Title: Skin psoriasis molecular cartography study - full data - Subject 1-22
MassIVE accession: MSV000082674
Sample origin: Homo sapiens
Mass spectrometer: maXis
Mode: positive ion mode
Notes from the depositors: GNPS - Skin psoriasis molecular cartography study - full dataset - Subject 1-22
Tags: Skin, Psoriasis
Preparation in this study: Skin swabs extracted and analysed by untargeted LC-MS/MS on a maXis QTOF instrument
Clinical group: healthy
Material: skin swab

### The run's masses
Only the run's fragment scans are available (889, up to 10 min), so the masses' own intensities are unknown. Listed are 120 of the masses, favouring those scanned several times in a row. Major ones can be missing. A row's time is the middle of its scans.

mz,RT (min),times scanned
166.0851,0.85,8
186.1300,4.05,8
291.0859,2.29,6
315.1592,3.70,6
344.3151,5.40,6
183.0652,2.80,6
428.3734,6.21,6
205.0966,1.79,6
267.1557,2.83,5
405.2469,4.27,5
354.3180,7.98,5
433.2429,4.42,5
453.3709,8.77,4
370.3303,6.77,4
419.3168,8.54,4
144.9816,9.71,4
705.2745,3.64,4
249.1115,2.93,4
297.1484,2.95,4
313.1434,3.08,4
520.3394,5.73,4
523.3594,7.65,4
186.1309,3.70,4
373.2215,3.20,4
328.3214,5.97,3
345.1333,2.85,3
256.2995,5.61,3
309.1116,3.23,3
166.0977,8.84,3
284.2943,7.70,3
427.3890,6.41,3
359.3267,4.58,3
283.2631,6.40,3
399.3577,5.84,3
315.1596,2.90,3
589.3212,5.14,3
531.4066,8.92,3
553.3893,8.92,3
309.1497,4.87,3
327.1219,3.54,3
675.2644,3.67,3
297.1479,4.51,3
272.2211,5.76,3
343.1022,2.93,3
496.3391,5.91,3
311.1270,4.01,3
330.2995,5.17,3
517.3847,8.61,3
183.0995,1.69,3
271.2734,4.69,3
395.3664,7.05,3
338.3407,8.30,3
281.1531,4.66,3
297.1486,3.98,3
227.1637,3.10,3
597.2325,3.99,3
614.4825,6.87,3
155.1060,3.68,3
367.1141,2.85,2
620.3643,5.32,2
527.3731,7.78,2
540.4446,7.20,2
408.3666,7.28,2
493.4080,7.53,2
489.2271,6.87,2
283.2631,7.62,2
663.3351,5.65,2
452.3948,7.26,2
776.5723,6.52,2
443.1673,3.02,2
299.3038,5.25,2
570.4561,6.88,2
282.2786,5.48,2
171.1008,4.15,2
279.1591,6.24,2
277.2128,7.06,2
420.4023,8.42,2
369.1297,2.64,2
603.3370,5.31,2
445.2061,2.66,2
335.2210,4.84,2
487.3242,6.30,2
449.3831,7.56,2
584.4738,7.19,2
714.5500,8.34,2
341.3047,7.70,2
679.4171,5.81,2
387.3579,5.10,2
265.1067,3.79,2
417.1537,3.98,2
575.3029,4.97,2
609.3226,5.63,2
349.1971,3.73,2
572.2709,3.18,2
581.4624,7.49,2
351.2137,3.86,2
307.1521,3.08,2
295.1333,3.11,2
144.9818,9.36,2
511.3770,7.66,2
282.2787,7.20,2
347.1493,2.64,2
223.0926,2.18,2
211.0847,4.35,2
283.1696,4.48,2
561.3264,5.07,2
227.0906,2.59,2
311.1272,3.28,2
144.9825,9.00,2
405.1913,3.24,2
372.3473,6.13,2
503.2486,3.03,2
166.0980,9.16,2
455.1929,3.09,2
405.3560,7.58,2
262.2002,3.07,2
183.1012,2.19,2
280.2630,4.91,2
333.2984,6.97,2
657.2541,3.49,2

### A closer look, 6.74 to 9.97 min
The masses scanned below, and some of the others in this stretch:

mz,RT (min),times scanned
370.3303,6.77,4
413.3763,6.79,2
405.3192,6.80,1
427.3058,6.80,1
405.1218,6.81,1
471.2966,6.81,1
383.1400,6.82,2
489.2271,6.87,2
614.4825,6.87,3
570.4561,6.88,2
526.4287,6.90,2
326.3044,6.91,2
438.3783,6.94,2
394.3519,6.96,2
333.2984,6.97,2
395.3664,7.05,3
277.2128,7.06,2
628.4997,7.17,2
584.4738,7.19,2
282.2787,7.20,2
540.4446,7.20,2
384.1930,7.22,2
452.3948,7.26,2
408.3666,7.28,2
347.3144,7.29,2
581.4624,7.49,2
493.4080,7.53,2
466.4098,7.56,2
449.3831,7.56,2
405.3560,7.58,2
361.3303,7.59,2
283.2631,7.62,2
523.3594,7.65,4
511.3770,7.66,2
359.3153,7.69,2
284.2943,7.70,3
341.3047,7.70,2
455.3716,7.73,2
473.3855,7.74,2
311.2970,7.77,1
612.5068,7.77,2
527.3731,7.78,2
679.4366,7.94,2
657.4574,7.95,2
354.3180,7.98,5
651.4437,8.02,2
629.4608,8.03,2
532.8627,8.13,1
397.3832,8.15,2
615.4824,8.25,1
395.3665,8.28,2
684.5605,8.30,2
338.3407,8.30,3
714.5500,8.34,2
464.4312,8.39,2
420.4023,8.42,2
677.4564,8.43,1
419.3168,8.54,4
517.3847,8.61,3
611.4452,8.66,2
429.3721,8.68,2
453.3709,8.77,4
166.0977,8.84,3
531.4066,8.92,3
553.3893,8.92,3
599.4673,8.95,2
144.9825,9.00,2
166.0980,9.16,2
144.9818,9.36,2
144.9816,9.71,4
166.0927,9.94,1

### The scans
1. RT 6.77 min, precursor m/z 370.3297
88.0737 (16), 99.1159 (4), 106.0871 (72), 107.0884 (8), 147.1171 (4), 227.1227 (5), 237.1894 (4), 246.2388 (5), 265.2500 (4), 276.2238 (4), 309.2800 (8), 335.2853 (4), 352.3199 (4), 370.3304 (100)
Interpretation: The ion is C22H44NO3+. A better scan would help confirm this. Confidence 0.98.
Peak formulas, by exact mass: 99.1159 = C7H15+; 106.0871 = C4H12NO2+; 147.1171 = C11H15+; 265.2500 = C18H33O+ (C4H11NO2 lost); 309.2800 = C20H37O2+ (C2H7NO lost); 352.3199 = C22H42NO2+ (H2O lost); 370.3304 = precursor

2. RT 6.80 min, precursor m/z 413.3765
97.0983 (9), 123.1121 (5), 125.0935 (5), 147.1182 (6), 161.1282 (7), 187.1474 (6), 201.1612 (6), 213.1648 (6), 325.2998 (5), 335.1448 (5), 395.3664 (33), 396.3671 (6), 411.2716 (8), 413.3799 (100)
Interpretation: The ion is C29H49O+.

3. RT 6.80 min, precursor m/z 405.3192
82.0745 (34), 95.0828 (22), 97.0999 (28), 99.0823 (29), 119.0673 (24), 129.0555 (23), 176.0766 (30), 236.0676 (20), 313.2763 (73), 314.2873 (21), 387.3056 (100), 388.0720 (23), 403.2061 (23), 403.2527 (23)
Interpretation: The ion is C22H45O6+. A better scan would help confirm this. Some main peaks are unassigned, so the spectrum may be mixed.

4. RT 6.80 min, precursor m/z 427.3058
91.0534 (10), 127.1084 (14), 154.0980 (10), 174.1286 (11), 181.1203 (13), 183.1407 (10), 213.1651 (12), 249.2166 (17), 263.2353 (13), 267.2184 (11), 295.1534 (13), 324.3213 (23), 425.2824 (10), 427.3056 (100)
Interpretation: Tentative composition C22H44NaO6+. This ion alone may not settle the call.

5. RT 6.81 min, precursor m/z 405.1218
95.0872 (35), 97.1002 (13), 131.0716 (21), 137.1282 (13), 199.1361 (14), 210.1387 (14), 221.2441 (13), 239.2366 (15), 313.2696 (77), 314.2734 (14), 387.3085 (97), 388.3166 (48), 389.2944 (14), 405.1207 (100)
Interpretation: Tentative composition C22H23NaO4P+. This ion alone may not settle the call. Some main peaks are unassigned, so the spectrum may be mixed.

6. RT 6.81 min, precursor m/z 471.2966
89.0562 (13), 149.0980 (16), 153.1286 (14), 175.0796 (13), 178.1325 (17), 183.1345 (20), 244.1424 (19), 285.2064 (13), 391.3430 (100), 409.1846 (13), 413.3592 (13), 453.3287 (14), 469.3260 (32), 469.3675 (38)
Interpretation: The ion is C22H47O8S+. A better scan would help confirm this. Some main peaks are unassigned, so the spectrum may be mixed.

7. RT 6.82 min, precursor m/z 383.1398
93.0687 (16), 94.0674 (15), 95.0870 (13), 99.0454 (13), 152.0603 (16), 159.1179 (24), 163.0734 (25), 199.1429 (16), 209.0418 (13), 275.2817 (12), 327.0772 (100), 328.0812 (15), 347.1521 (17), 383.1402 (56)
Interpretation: Tentative composition C22H24O4P+. A better scan would help confirm this.

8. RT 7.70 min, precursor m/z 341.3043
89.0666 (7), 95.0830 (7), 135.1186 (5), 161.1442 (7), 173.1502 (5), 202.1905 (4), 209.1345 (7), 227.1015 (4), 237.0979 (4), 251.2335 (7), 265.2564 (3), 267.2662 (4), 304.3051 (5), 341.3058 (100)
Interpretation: Tentative composition C21H41O3+. A better scan would help confirm this.

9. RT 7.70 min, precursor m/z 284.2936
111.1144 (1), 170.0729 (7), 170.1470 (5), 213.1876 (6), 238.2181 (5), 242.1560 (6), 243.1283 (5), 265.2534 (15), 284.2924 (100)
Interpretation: Tentative composition C18H38NO+.

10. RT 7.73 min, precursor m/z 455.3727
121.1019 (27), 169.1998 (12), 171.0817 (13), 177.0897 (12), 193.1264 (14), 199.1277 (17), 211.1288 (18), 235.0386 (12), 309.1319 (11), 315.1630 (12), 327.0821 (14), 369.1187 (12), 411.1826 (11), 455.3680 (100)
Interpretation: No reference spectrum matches. Formula: undetermined. Small ions: 121.1019 C9H13+.

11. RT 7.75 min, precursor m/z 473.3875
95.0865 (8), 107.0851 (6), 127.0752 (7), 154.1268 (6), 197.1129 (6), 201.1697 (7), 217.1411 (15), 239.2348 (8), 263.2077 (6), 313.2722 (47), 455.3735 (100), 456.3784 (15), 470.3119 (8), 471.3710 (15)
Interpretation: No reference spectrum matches. Formula: undetermined. Small ions: 107.0851 C8H11+, 95.0865 C7H11+.

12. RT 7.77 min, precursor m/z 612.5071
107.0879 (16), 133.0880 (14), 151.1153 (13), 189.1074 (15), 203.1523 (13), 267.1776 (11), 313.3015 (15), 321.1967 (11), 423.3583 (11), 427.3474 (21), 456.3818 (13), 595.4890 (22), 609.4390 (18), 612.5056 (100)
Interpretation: Tentative composition C32H70NO9+. A better scan would help confirm this.

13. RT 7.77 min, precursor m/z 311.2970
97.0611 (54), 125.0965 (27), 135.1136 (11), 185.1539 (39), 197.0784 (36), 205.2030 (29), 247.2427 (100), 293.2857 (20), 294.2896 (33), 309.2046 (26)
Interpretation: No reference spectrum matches. Formula: undetermined. Losses from the precursor: H2O to 293.2857. Small ions: 125.0965 C8H13O+.

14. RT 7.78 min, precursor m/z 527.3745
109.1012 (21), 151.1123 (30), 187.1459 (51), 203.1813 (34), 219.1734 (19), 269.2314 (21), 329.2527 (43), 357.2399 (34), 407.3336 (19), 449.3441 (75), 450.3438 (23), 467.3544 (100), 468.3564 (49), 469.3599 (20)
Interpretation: The ion is C33H51O5+. A better scan would help confirm this.

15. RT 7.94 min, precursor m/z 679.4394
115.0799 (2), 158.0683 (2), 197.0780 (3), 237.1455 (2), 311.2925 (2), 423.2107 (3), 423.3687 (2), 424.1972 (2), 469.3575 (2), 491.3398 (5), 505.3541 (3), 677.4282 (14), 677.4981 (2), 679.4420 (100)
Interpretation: The ion is C36H64NaO10+. A better scan would help confirm this.

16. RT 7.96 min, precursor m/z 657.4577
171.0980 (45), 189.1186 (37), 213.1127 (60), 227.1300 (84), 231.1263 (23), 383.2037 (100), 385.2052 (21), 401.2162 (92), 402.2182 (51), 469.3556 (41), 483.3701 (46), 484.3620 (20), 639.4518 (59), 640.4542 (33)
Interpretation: The ion is C36H65O10+. A better scan would help confirm this.

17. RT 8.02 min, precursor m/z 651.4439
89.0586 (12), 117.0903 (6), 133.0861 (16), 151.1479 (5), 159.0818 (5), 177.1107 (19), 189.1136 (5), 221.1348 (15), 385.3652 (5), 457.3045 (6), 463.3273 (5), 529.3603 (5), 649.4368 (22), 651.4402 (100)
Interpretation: Tentative composition C35H64NaO9+. This ion alone may not settle the call.

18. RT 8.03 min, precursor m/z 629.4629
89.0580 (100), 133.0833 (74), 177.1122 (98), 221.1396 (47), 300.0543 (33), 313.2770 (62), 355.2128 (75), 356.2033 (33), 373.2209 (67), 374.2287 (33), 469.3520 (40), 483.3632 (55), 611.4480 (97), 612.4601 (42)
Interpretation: Tentative composition C35H65O9+. Confidence 0.63.
Candidates for C35H64O9 [M+H]+, with the chance of each: 14% CCCCCCCCCCCCCOCCOCCOCCOCCOCCOCCOCCOCCOc1ccccc1; 86% other
Peak formulas, by exact mass: 355.2128 = C19H31O6+; 373.2209 = C19H33O7+; 469.3520 = C27H49O6+ (C8H16O3 lost); 483.3632 = C28H51O6+ (C7H14O3 lost); 611.4480 = C35H63O8+ (H2O lost); 612.4601 = C35H64O8+•

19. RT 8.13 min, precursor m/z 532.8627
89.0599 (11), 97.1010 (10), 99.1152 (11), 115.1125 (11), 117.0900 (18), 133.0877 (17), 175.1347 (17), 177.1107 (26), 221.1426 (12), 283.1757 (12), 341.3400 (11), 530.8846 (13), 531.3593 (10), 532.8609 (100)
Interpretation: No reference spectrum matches. Formula: undetermined. Small ions: 115.1125 C7H15O+, 97.1010 C7H13+, 89.0599 C4H9O2+. Possible markers: 89.0599 (polyethylene glycol unit).

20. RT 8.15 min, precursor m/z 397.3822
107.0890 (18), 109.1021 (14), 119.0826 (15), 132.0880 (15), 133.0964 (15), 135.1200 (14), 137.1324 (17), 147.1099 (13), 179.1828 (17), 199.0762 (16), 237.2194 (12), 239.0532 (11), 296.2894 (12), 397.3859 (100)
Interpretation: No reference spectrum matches. Formula: undetermined. Small ions: 137.1324 C10H17+, 133.0964 C5H13N2O2+, 109.1021 C8H13+.

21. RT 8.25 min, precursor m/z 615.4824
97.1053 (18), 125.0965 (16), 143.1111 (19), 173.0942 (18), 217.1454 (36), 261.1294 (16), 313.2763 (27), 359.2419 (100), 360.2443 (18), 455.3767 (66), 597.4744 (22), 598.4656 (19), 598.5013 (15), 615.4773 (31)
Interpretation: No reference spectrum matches. Formula: undetermined. Losses from the precursor: H2O to 597.4744. Small ions: 125.0965 C8H13O+.

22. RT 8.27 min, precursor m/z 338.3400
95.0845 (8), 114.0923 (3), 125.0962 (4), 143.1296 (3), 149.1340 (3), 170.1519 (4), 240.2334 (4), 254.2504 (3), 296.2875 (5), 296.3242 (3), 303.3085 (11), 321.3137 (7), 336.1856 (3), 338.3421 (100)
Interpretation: Tentative composition C22H44NO+.

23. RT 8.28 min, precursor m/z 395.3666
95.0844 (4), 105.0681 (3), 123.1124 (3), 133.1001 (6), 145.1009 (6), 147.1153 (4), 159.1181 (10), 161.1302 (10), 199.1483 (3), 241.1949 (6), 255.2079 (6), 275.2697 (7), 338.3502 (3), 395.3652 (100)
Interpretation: The ion is C29H47+.

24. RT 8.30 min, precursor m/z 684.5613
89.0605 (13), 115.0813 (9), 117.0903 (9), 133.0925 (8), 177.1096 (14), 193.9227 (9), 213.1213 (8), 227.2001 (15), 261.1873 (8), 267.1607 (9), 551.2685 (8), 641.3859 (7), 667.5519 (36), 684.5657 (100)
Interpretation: Tentative composition C36H78NO10+. A better scan would help confirm this.

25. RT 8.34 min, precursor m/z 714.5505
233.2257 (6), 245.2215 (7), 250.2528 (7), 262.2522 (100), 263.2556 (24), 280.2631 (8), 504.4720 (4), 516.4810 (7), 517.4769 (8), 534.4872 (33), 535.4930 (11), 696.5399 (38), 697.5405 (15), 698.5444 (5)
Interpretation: Tentatively the lipid HexCer 34:2;O3 (C40H75NO9, [M+H]+). Confidence 0.51.
Peak formulas, by exact mass: 233.2257 = C17H29+; 250.2528 = C17H32N+; 262.2522 = C18H32N+; 280.2631 = C18H34NO+; 517.4769 = C38H61+; 534.4872 = C34H64NO3+ (C6H12O6 lost); 696.5399 = C40H74NO8+ (H2O lost)

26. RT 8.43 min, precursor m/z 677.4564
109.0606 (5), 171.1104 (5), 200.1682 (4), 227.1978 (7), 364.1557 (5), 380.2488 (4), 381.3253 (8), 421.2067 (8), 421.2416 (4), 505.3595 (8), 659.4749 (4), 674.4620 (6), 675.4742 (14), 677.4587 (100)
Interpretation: Tentative composition C37H66NaO9+. This ion alone may not settle the call.

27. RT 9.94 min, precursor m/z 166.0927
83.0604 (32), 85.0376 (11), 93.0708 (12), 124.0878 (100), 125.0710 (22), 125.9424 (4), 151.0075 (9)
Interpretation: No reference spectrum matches. Formula: undetermined.

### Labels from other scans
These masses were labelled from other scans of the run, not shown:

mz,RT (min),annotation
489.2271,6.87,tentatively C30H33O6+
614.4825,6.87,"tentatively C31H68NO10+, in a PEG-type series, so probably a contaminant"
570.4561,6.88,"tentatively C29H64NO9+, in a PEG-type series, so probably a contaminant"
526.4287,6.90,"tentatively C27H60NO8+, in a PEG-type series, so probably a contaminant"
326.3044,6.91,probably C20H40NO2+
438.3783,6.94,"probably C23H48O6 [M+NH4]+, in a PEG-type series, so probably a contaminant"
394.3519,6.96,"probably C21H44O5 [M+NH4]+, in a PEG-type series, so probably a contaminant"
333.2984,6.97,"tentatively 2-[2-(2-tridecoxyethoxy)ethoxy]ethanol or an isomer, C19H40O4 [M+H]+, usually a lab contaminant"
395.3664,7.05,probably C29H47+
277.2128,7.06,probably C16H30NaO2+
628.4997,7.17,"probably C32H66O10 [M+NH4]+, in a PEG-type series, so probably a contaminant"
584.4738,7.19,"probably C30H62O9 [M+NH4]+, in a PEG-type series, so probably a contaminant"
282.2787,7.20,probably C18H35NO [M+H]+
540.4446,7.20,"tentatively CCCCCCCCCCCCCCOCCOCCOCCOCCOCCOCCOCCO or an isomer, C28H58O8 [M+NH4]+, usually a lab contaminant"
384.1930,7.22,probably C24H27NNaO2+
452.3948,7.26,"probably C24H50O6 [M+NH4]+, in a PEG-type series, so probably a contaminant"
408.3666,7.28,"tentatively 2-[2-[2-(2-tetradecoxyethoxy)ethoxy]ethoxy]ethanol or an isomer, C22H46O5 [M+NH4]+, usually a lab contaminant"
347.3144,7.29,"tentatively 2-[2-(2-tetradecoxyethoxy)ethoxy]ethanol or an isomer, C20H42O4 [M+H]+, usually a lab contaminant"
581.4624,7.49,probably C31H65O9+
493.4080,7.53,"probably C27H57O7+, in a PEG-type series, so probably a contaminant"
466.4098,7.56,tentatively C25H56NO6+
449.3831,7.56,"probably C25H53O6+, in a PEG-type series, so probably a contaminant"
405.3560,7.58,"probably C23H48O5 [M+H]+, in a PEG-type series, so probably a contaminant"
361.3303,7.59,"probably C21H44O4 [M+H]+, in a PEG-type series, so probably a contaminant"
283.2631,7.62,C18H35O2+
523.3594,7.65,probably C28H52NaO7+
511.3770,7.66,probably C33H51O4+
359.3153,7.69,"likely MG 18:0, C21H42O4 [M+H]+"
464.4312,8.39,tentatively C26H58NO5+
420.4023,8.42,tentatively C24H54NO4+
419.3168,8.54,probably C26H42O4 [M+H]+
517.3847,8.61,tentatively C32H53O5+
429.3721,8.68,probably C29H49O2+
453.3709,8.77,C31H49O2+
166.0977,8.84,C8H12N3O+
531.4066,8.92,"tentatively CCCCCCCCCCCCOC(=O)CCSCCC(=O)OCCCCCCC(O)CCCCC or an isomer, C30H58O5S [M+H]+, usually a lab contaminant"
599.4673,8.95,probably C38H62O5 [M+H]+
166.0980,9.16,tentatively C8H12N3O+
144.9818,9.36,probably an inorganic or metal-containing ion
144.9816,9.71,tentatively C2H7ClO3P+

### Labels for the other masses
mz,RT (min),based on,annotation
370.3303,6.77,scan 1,probably C22H44NO3+
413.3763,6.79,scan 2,probably C29H49O+
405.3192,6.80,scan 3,probably C22H45O6+ (the spectrum may be mixed)
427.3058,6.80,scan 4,tentatively C22H44NaO6+
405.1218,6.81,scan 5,tentatively C22H23NaO4P+ (the spectrum may be mixed)
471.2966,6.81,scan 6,probably C22H47O8S+ (the spectrum may be mixed)
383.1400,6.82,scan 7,tentatively C22H24O4P+
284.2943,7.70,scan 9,tentatively C18H38NO+
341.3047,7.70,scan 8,tentatively C21H41O3+
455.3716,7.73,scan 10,not assigned
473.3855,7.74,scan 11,not assigned
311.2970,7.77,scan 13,not assigned
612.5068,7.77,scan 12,tentatively C32H70NO9+
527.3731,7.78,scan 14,probably C33H51O5+
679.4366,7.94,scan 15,probably C36H64NaO10+
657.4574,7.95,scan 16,probably C36H65O10+
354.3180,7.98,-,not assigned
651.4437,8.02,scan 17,tentatively C35H64NaO9+
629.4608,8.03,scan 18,tentatively C35H65O9+
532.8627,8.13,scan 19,not assigned
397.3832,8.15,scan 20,not assigned
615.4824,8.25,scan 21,not assigned
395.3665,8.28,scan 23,probably C29H47+
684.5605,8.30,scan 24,tentatively C36H78NO10+
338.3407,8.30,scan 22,tentatively C22H44NO+
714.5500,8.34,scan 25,"tentatively HexCer 34:2;O3, C40H75NO9 [M+H]+"
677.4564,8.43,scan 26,tentatively C37H66NaO9+
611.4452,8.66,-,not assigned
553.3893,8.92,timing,"probably [M+Na]+ of the molecule that gives 531.4066 (tentatively CCCCCCCCCCCCOC(=O)CCSCCC(=O)OCCCCCCC(O)CCCCC or an isomer), usually a lab contaminant"
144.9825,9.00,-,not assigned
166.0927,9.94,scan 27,not assigned

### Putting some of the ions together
- At 8.92 min, 2 masses probably come from one molecule, tentatively CCCCCCCCCCCCOC(=O)CCSCCC(=O)OCCCCCCC(O)CCCCC or an isomer (C30H58O5S), usually a lab contaminant: 531.4066 [M+H]+ and 553.3893 [M+Na]+.